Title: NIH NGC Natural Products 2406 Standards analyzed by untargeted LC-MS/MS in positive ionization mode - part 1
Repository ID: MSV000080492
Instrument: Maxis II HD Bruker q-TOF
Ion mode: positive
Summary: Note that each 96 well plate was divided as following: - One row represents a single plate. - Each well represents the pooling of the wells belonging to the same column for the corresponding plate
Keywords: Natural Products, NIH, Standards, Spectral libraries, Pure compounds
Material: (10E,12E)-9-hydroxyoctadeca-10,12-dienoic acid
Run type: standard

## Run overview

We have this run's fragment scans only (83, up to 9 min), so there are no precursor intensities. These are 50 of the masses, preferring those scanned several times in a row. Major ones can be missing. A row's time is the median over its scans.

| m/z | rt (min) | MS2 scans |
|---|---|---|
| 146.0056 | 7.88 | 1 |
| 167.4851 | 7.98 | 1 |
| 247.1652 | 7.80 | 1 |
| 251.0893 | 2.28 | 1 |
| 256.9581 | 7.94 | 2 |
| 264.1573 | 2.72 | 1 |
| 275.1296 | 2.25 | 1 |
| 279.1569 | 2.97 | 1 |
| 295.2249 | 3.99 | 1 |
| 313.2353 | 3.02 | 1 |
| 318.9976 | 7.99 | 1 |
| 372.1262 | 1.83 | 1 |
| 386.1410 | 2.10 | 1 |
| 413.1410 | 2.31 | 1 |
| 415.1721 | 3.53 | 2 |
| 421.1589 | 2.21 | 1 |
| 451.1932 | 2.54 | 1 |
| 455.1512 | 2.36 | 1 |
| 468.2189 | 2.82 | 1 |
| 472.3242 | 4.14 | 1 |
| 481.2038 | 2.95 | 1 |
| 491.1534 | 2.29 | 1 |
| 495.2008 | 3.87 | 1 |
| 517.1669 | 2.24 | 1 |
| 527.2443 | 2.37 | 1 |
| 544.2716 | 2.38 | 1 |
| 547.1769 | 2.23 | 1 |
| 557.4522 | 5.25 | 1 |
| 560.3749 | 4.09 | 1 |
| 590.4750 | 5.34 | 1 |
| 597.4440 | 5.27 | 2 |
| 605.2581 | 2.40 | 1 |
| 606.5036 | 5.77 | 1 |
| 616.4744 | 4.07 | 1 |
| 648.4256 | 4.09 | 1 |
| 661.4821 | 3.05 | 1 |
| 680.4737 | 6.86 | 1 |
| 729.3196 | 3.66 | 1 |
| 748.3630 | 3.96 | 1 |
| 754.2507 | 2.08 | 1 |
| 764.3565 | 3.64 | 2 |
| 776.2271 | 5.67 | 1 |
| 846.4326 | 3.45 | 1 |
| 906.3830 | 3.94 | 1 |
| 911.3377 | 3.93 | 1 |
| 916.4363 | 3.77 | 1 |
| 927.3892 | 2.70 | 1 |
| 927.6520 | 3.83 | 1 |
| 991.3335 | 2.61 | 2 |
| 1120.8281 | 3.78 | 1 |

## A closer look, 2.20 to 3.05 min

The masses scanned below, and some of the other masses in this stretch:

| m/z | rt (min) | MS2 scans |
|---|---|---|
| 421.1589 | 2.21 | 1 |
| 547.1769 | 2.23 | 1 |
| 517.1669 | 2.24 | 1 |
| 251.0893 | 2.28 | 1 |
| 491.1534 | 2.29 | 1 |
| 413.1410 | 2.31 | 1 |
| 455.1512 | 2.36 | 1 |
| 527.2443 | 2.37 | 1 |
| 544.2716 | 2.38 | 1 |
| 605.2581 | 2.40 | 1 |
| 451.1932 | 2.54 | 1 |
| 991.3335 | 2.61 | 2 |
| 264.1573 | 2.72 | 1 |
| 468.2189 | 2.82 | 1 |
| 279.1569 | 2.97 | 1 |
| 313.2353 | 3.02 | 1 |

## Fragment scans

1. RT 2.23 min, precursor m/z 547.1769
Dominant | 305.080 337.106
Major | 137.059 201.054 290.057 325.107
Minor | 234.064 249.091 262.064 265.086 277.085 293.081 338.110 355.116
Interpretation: [M+H]+ of C27H30O12; best candidate, uncertain: COc1cc(C2Oc3c(OC)cc(C=CC(=O)OC4CC(O)(C(=O)O)CC(O)C4O)cc3C2CO)ccc1O. Estimated probability 0.55. Class: 2-arylbenzofuran flavonoids.
Chance of each structure for C27H30O12 [M+H]+:
- COc1cc(C2Oc3c(OC)cc(C=CC(=O)OC4CC(O)(C(=O)O)CC(O)C4O)cc3C2CO)ccc1O, p=0.55
- COc1cc(C2Oc3c(OC)cc(C=CC(=O)OC4C(O)CC(O)(C(=O)O)CC4O)cc3C2CO)ccc1O, p=0.17
- other, p=0.28
Fragment ions:
- 355.116 C20H19O6+
- 337.106 C20H17O5+
- 325.107 C19H17O5+
- 305.080 C19H13O4+
- 293.081 C18H13O4+
- 277.085 C18H13O3+
- 265.086 C17H13O3+
- 249.091 C17H13O2+
- 201.054 C12H9O3+
- 137.059 C8H9O2+

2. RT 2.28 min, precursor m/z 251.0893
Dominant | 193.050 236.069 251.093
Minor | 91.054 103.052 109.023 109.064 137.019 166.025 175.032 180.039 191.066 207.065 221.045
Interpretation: Tentative composition C13H15O5+. Estimated probability 0.56.
Chance of each structure for C13H14O5 [M+H]+:
- 5,7,8-trimethoxy-4-methylchromen-2-one, COc1cc(OC)c2c(C)cc(=O)oc2c1OC, p=0.15
- 5,6,7-trimethoxy-4-methylisochromen-1-one, COc1cc2c(=O)occ(C)c2c(OC)c1OC, p=0.06
- COc1c(OC)c(O)c2c(=O)cc(C)oc2c1C, p=0.04
- other, p=0.75
Fragment ions:
- 251.093 C13H15O5+ precursor
- 221.045 C11H9O5+
- 207.065 C11H11O4+
- 193.050 C10H9O4+
- 109.064 C7H9O+
- 103.052 C8H7+
- 91.054 C7H7+

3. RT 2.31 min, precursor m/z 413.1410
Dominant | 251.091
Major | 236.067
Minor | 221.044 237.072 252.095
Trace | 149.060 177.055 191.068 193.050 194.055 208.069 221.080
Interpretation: Tentatively COc1cc(C)c2c(OC)c(C)c(=O)oc2c1OC1OC(CO)C(O)C(O)C1O or a related isomer (C19H24O10, [M+H]+). Estimated probability 0.58.
Chance of each structure for C19H24O10 [M+H]+:
- COc1cc(C)c2c(OC)c(C)c(=O)oc2c1OC1OC(CO)C(O)C(O)C1O, p=0.31
- other, p=0.69
Fragment ions:
- 251.091 C13H15O5+
- 221.044 C11H9O5+
- 193.050 C10H9O4+
- 177.055 C10H9O3+

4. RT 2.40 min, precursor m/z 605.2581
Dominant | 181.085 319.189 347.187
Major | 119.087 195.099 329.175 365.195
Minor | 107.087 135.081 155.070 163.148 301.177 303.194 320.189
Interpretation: Tentative composition C31H41O12+. Estimated probability 0.52.
Fragment ions:
- 365.195 C20H29O6+
- 347.187 C20H27O5+
- 329.175 C20H25O4+
- 319.189 C19H27O4+
- 303.194 C19H27O3+
- 301.177 C19H25O3+
- 181.085 C10H13O3+
- 163.148 C12H19+
- 155.070 C8H11O3+
- 135.081 C9H11O+
- 119.087 C9H11+
- 107.087 C8H11+

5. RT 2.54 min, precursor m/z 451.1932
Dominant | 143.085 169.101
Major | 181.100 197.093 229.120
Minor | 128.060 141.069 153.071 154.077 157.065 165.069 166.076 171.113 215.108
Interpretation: Tentative composition C23H31O9+. Estimated probability 0.54.
Fragment ions:
- 229.120 C15H17O2+
- 215.108 C14H15O2+
- 181.100 C14H13+
- 169.101 C13H13+
- 165.069 C13H9+
- 157.065 C11H9O+
- 153.071 C12H9+
- 143.085 C11H11+
- 141.069 C11H9+

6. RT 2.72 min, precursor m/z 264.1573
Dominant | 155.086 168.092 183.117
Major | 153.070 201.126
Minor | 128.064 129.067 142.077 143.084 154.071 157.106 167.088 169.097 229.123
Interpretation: Tentative composition C15H22NO3+. Estimated probability 0.67.
Fragment ions:
- 229.123 C15H17O2+
- 201.126 C14H17O+
- 183.117 C14H15+
- 167.088 C13H11+
- 155.086 C12H11+
- 153.070 C12H9+
- 143.084 C11H11+

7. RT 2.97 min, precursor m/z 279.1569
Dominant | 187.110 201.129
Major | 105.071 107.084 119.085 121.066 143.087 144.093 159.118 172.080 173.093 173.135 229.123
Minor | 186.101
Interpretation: C16H23O4+; most likely C16H22O4 as [M+H]+. No structure assigned. Estimated probability 0.77.
Fragment ions:
- 229.123 C15H17O2+
- 201.129 C14H17O+
- 187.110 C13H15O+
- 159.118 C12H15+
- 143.087 C11H11+
- 121.066 C8H9O+
- 119.085 C9H11+
- 107.084 C8H11+
- 105.071 C8H9+

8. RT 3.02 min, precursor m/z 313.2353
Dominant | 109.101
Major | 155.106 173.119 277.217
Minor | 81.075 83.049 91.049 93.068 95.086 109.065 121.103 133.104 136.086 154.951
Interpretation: Tentative composition C18H33O4+. Estimated probability 0.73.
Fragment ions:
- 277.217 C18H29O2+
- 173.119 C9H17O3+
- 155.106 C9H15O2+
- 121.103 C9H13+
- 109.101 C8H13+
- 109.065 C7H9O+
- 95.086 C7H11+
- 93.068 C7H9+
- 83.049 C5H7O+

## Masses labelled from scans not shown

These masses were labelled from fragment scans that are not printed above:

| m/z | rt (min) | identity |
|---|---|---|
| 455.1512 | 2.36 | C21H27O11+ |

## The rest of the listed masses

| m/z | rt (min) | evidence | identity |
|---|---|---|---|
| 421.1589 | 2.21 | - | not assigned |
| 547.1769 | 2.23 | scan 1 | tentatively COc1cc(C2Oc3c(OC)cc(C=CC(=O)OC4CC(O)(C(=O)O)CC(O)C4O)cc3C2CO)ccc1O, C27H30O12 [M+H]+ |
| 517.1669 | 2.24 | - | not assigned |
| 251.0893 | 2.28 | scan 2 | tentatively C13H15O5+ |
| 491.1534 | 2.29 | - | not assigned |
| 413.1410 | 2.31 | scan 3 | tentatively COc1cc(C)c2c(OC)c(C)c(=O)oc2c1OC1OC(CO)C(O)C(O)C1O or an isomer, C19H24O10 [M+H]+ |
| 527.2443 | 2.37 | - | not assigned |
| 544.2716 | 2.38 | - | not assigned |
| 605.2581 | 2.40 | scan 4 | tentatively C31H41O12+ |
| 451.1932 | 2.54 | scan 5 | tentatively C23H31O9+ |
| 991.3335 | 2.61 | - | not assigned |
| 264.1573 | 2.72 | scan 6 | tentatively C15H22NO3+ |
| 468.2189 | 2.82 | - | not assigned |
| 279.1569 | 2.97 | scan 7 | probably C16H22O4 [M+H]+ |
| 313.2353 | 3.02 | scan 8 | tentatively C18H33O4+ |